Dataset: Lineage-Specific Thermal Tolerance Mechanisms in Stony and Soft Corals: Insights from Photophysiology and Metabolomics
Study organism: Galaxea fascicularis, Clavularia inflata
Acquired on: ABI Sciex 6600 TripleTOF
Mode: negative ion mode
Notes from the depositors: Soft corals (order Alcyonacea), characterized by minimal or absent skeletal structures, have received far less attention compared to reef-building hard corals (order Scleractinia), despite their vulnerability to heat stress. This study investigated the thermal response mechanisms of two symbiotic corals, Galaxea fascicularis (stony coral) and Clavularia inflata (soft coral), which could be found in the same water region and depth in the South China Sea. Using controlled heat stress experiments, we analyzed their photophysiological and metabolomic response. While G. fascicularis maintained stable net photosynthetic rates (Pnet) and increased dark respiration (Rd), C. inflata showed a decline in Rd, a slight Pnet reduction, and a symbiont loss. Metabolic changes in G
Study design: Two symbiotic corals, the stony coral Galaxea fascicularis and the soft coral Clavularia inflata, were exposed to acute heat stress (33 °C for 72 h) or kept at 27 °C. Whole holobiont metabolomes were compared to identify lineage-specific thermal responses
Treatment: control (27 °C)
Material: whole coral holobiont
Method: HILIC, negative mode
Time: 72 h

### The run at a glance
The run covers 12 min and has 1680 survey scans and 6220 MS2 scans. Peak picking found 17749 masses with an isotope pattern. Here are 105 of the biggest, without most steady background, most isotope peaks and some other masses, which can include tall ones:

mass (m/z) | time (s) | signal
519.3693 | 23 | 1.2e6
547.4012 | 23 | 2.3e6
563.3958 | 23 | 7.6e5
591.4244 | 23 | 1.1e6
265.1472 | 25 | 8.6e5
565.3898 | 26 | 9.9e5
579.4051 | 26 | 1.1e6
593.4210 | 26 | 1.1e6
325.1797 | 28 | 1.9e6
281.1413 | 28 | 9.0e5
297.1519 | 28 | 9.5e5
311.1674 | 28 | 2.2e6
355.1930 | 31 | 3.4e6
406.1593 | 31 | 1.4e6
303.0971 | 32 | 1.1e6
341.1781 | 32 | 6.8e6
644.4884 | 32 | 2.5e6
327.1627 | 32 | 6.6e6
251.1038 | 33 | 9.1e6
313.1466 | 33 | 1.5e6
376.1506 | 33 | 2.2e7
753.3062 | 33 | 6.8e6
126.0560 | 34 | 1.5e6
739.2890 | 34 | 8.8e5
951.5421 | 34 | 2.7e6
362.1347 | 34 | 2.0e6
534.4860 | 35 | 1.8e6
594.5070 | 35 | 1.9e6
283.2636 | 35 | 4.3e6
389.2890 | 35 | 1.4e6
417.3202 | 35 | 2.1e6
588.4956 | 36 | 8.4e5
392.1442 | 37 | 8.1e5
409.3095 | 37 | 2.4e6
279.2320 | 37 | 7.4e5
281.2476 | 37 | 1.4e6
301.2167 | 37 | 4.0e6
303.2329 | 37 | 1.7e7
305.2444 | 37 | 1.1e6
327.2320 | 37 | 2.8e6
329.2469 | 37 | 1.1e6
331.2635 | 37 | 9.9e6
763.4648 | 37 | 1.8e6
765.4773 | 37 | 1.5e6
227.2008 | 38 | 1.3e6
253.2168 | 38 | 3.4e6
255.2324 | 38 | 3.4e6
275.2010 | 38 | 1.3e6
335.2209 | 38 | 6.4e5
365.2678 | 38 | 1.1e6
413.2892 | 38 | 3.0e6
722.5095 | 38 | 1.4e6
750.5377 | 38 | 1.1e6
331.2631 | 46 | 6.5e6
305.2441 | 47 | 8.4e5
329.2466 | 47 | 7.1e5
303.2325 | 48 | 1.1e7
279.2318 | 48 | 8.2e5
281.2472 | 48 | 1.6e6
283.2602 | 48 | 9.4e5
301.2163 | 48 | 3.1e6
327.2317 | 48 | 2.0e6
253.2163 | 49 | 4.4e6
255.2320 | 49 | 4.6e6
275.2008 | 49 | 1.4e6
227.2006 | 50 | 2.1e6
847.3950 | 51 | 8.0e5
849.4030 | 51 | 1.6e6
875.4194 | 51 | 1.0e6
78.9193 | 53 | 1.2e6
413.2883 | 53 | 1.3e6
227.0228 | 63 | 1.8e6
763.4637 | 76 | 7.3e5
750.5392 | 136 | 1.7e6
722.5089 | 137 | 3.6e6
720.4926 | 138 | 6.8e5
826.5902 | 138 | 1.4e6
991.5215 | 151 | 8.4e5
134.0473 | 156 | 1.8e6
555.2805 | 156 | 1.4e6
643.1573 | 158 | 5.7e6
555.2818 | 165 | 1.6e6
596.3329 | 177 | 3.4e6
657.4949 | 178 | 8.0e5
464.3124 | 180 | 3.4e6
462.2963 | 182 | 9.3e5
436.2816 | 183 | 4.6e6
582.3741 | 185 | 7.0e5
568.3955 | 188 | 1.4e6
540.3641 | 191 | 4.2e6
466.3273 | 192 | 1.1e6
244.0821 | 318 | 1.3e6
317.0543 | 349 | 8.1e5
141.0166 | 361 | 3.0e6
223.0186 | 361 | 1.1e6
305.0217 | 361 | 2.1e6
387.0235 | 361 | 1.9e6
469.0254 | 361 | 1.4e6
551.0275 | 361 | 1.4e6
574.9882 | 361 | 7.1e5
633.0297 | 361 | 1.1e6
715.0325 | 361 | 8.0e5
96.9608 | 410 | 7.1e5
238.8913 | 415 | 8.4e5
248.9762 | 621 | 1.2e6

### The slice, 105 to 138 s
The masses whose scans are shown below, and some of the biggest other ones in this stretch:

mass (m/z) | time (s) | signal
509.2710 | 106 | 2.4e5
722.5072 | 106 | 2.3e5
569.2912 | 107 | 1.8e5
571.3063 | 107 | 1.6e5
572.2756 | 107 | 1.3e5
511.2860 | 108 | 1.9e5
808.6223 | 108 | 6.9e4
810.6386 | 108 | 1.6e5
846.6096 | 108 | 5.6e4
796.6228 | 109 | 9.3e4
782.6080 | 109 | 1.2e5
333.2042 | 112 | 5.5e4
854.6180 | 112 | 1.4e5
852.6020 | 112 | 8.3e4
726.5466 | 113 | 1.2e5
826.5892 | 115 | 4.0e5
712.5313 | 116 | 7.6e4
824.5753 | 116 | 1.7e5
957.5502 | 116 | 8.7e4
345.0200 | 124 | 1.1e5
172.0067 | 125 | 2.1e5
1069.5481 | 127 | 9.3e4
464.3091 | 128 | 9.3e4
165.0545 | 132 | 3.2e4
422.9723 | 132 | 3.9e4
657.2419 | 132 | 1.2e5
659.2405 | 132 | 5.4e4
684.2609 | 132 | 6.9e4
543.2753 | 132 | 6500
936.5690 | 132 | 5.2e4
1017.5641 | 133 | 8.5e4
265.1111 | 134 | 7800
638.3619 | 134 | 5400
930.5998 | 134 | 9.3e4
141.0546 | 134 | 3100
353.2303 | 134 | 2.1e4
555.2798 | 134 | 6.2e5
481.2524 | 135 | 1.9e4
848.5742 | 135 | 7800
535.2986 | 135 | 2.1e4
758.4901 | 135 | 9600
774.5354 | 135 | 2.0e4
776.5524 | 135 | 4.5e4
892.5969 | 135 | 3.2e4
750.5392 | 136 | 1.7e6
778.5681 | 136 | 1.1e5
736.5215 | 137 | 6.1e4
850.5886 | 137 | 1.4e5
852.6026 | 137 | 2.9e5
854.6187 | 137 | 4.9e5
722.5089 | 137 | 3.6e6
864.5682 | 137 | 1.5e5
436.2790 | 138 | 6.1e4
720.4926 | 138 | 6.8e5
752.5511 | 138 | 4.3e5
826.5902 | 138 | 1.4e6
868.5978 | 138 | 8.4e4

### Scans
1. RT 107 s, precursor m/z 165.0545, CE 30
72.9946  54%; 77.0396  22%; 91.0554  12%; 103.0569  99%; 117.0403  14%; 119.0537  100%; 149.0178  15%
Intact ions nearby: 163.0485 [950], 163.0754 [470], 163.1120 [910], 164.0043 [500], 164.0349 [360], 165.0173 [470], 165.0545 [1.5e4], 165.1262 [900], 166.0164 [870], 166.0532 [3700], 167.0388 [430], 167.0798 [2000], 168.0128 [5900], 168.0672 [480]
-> The ion is C9H9O3-.
Peak assignments:
  m/z 72.9946 C2HO3- loss of C7H8
  m/z 77.0396 C6H5- loss of C3H4O3
  m/z 91.0554 C7H7- loss of C2H2O3
  m/z 103.0569 C8H7- loss of CH2O3

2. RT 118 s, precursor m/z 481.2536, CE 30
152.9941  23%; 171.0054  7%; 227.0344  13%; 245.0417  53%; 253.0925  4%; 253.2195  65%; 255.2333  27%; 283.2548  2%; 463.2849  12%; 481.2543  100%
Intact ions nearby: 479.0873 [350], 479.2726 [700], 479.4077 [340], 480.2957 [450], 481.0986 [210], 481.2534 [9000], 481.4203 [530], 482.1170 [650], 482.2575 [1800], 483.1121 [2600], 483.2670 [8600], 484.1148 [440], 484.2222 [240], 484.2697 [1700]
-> lysophosphatidylglycerol; LPG 16:1; C22H43O9P; [M-H]-.
Peak assignments:
  m/z 152.9941 C3H6O5P-
  m/z 171.0054 C3H8O6P-
  m/z 253.2195 C16H29O2-
  m/z 255.2333 C16H31O2-
  m/z 481.2543 precursor

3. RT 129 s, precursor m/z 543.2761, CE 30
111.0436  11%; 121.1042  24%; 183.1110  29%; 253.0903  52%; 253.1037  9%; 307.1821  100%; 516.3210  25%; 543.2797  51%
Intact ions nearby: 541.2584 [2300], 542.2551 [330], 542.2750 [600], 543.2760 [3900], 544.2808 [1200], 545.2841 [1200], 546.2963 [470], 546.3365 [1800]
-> Best ion formula, uncertain: C27H43O11-. This scan alone may not settle the call. Some main peaks are unassigned, so the spectrum may be mixed.

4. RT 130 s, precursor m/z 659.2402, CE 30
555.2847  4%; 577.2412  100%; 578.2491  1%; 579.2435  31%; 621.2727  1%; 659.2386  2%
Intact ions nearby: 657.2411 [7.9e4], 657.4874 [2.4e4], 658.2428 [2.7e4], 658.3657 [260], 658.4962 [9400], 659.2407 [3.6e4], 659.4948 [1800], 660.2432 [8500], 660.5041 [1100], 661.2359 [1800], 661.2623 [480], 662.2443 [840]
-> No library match. Tentative formulas, best first: C30H44O14P-, score 0.30.

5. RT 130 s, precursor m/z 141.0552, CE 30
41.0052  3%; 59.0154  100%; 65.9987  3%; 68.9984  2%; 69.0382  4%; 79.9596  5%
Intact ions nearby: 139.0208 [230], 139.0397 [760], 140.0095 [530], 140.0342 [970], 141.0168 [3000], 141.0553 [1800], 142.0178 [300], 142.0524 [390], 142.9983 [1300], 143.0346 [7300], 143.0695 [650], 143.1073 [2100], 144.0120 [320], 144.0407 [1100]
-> C7H9O3-; most likely C7H10O3 as [M-H]-. No structure assigned. The spectrum may be mixed.
Peak assignments:
  m/z 59.0154 C2H3O2- loss of C5H6O

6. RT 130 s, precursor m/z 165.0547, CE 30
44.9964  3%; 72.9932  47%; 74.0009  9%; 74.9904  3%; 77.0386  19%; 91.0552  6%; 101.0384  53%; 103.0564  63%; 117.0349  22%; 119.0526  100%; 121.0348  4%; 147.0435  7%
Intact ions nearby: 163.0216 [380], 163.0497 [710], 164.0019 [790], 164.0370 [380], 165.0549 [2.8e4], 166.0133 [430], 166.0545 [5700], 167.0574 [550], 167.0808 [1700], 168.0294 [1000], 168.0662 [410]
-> C9H10O3, seen as [M-H]-. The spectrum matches 3-phenyllactic acid, O=C(O)C(O)Cc1ccccc1 (MSI level 2).
Peak assignments:
  m/z 72.9932 C2HO3- loss of C7H8
  m/z 91.0552 C7H7- (piece *Cc1ccccc1)
  m/z 101.0384 C8H5- loss of CH2O2 + H2O
  m/z 103.0564 C8H7- loss of CH2O3
  m/z 117.0349 C8H5O- loss of CH4O2
  m/z 147.0435 C9H7O2- loss of H2O

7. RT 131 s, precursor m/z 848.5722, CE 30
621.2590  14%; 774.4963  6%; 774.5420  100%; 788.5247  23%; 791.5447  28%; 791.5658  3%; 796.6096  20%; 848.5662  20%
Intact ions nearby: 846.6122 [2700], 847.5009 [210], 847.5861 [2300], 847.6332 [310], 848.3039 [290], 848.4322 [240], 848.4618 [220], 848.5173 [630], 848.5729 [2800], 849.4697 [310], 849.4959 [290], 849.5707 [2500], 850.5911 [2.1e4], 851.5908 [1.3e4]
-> Best ion formula, uncertain: C46H84NNaO9P-. This ion alone may not settle the call.
Peak assignments:
  m/z 774.4963 C42H74NNaO8P- loss of C4H10O
  m/z 788.5247 C43H76NNaO8P- loss of C3H8O

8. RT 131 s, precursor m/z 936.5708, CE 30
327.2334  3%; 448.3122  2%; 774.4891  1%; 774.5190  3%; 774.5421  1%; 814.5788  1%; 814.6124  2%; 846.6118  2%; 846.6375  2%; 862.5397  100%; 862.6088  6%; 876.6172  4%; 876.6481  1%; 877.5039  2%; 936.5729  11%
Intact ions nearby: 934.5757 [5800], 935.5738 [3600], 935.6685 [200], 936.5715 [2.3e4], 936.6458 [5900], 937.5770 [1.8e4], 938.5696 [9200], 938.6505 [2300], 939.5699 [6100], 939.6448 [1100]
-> Best ion formula, uncertain: C51H85NO12P-. What was isolated is the M+2 isotope of that ion.

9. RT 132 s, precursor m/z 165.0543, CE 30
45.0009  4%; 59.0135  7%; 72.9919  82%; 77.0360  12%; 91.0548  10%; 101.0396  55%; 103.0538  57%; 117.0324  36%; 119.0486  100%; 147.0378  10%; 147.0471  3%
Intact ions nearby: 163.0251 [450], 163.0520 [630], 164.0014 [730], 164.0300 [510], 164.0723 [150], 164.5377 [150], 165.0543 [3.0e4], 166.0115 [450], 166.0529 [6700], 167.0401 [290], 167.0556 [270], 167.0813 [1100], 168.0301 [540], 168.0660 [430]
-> C9H10O3, seen as [M-H]-. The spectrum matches 3-phenyllactic acid, O=C(O)C(O)Cc1ccccc1 (MSI level 2).
Peak assignments:
  m/z 72.9919 C2HO3- loss of C7H8
  m/z 91.0548 C7H7- (piece *Cc1ccccc1)
  m/z 101.0396 C8H5- loss of CH2O2 + H2O
  m/z 103.0538 C8H7- loss of CH2O3
  m/z 117.0324 C8H5O- loss of CH4O2
  m/z 119.0486 C8H7O- loss of CH2O2

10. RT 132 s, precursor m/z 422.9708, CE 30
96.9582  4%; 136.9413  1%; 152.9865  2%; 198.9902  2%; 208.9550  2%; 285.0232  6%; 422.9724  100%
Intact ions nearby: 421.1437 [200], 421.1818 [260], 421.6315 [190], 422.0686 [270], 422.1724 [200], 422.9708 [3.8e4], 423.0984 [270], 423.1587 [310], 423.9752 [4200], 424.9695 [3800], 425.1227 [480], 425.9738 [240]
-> Reads as inorganic or metal-containing ion. This scan alone may not settle the call.

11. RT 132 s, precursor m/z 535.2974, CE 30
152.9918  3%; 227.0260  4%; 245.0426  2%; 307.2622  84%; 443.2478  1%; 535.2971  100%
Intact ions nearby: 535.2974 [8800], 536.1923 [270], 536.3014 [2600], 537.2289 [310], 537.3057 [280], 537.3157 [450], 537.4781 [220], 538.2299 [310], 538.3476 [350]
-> A weak lead: LPG 20:2, C26H49O9P, [M-H]-. This scan alone may not settle the call.
Peak assignments:
  m/z 307.2622 C20H35O2-
  m/z 535.2971 precursor

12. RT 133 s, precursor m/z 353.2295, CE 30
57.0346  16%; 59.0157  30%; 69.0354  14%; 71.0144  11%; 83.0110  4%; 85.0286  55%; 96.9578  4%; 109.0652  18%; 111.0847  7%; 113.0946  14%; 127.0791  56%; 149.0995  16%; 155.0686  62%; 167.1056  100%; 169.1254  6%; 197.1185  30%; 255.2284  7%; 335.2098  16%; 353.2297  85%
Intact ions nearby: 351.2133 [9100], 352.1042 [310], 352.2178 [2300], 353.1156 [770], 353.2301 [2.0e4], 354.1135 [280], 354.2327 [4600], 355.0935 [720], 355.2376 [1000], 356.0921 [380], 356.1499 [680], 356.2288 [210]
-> Best ion formula, uncertain: C20H33O5-. This scan alone may not settle the call.
Peak assignments:
  m/z 57.0346 C3H5O-
  m/z 69.0354 C4H5O-
  m/z 71.0144 C3H3O2-
  m/z 85.0286 C4H5O2-
  m/z 109.0652 C7H9O-
  m/z 167.1056 C10H15O2-
  m/z 197.1185 C11H17O3-
  m/z 353.2297 precursor

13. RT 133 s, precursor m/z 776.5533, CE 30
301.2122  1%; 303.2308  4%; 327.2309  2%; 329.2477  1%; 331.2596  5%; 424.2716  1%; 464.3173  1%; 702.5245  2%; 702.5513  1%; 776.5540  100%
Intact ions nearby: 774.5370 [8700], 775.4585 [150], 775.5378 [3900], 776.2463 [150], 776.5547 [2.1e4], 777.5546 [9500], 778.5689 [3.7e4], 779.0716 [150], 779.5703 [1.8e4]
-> C45H79NO7P-; most likely C45H80NO7P as [M-H]-. No structure assigned.
Peak assignments:
  m/z 303.2308 C20H31O2-
  m/z 329.2477 C22H33O2-
  m/z 331.2596 C22H35O2-
  m/z 464.3173 C23H47NO6P-
  m/z 702.5513 C43H77NO4P- loss of C2H2O3
  m/z 776.5540 precursor

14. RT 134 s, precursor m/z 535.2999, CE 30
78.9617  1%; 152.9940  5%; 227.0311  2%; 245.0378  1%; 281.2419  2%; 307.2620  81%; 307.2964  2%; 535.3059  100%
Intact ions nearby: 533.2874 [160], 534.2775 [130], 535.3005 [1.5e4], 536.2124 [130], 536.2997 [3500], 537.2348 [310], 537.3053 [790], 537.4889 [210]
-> lysophosphatidylglycerol; LPG 20:2; C26H49O9P; [M-H]-. The chain is known only by its carbons and double bonds.
Peak assignments:
  m/z 152.9940 C3H6O5P-
  m/z 307.2620 C20H35O2-
  m/z 535.3059 precursor

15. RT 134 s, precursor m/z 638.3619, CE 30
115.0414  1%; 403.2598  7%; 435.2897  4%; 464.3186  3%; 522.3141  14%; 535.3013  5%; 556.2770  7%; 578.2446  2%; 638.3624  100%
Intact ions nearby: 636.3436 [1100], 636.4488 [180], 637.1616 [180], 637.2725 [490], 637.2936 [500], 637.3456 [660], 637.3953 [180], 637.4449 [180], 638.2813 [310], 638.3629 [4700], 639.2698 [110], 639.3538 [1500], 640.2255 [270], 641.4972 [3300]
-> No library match. Tentative formulas, best first: C30H57NO11P-, score 0.35. Precursor loses C8H13NO5 to 435.2897.

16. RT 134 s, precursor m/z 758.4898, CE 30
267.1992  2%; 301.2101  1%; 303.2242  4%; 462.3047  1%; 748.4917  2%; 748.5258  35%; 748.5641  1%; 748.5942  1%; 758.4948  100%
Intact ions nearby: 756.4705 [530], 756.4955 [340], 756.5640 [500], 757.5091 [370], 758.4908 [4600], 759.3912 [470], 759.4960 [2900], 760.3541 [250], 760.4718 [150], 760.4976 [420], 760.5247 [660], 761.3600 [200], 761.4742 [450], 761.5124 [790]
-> Best ion formula, uncertain: C41H74ClNO7P-. This ion alone may not settle the call.

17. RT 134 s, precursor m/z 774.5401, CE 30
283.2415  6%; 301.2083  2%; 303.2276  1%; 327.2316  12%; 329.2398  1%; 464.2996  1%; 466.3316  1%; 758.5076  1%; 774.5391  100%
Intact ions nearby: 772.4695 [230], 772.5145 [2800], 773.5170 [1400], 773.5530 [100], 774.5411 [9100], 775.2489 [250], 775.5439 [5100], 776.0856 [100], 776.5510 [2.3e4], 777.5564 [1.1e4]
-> A weak lead: PE O-40:7, C45H78NO7P, [M-H]-.
Peak assignments:
  m/z 283.2415 C21H31-
  m/z 758.5076 C44H73NO7P- loss of CH4
  m/z 774.5391 precursor

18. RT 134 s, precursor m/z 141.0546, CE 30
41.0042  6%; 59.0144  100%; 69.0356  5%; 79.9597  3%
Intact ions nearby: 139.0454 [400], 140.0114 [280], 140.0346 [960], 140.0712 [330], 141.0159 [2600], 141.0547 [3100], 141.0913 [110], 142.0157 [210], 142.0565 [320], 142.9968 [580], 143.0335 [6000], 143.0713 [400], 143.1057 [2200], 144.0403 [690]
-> C7H9O3-; most likely C7H10O3 as [M-H]-. No structure assigned.
Peak assignments:
  m/z 41.0042 C2HO-
  m/z 59.0144 C2H3O2- loss of C5H6O
  m/z 69.0356 C4H5O- loss of C3H4O2

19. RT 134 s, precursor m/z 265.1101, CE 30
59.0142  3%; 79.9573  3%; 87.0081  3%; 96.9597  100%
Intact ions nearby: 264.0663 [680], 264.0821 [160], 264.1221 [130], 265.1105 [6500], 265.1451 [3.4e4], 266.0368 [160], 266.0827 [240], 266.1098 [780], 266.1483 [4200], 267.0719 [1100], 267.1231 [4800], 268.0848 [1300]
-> C11H21O5S-; most likely C11H22O5S as [M-H]-. No structure assigned. This scan alone may not settle the call. The spectrum may be mixed.
Peak assignments:
  m/z 96.9597 HO4S-
Ranked candidates for C11H22O5S [M-H]-:
  0.12 3-oxoundecyl hydrogen sulfate, CCCCCCCCC(=O)CCOS(=O)(=O)O
  0.88 not listed

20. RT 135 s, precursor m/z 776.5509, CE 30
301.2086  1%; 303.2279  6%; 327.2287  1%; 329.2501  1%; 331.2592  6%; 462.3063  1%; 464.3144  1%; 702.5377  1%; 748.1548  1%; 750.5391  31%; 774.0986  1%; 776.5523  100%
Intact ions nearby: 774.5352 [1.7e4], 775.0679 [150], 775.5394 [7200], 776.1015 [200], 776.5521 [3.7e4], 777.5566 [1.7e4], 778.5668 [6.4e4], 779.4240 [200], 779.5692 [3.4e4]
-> Best ion formula, uncertain: C45H79NO7P-. This scan alone may not settle the call.
Peak assignments:
  m/z 464.3144 C23H47NO6P-
  m/z 750.5391 C43H77NO7P- loss of C2H2
  m/z 776.5523 precursor

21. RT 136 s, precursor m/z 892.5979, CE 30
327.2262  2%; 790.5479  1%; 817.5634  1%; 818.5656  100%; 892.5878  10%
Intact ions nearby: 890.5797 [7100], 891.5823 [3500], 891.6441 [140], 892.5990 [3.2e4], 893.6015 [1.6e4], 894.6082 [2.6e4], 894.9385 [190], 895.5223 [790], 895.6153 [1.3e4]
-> Likely the lipid PC 40:6 (C48H84NO8P, [M+CH3COO]-). This scan alone may not settle the call.
Peak assignments:
  m/z 818.5656 C47H81NO8P- loss of C3H6O2

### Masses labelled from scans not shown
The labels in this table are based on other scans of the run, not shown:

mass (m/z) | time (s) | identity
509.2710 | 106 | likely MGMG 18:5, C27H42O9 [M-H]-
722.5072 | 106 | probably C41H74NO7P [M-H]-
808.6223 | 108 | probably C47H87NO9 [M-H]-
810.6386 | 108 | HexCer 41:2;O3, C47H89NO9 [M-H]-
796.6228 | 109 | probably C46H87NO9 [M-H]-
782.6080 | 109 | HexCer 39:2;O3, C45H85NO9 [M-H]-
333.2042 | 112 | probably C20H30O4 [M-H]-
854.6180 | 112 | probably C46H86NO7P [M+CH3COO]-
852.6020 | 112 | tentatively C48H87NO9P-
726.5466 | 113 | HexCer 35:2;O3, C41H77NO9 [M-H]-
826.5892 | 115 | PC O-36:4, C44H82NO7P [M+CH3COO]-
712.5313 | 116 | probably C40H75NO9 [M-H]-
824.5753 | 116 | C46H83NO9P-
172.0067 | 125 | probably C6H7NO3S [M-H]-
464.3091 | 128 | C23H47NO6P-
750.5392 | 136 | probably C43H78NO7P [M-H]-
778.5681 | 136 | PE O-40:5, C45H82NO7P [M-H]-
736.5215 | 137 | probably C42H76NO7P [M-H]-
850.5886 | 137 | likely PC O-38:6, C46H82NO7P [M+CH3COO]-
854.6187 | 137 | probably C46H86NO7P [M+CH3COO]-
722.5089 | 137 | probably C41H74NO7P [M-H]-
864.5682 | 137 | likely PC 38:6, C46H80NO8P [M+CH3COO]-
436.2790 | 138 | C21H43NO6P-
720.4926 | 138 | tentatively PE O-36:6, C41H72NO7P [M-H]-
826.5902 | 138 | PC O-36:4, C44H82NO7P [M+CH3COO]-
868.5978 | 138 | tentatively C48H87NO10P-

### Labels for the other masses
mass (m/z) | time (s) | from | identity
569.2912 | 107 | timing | probably [M+CH3COO]- of the molecule that gives 509.2710 (likely MGMG 18:5)
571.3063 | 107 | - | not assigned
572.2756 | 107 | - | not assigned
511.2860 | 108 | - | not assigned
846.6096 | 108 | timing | probably [M+Cl]- of the molecule that gives 810.6386 (HexCer 41:2;O3)
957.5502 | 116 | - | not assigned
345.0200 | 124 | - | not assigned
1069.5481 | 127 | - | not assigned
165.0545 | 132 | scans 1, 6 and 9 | putatively 3-phenyllactic acid, C9H10O3 [M-H]-
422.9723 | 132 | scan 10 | probably an inorganic or metal-containing ion
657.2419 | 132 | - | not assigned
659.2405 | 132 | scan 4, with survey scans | probably an isotope peak of 657.2419
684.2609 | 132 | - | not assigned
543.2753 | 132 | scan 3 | tentatively C27H43O11- (the spectrum may be mixed)
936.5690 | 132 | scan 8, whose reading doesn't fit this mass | not assigned
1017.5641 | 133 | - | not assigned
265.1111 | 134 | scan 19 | probably C11H22O5S [M-H]- (the spectrum may be mixed)
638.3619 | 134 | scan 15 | not assigned
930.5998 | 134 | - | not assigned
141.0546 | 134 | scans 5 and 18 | probably C7H10O3 [M-H]- (the spectrum may be mixed)
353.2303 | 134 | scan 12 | tentatively C20H33O5-
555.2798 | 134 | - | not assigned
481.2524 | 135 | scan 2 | LPG 16:1, C22H43O9P [M-H]-
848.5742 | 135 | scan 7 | tentatively C46H84NNaO9P-
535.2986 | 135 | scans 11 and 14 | LPG 20:2, C26H49O9P [M-H]-
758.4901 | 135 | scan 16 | tentatively C41H74ClNO7P-
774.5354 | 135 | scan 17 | tentatively PE O-40:7, C45H78NO7P [M-H]-
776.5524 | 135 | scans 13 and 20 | probably C45H80NO7P [M-H]-
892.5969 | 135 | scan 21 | likely PC 40:6, C48H84NO8P [M+CH3COO]-
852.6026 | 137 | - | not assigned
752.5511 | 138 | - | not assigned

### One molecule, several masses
- At 106 s, 2 masses probably come from one molecule, likely MGMG 18:5 (C27H42O9): 509.2710 [M-H]- and 569.2912 [M+CH3COO]-.
- At 108 s, 2 masses probably come from one molecule, HexCer 41:2;O3 (C47H89NO9): 810.6386 [M-H]- and 846.6096 [M+Cl]-.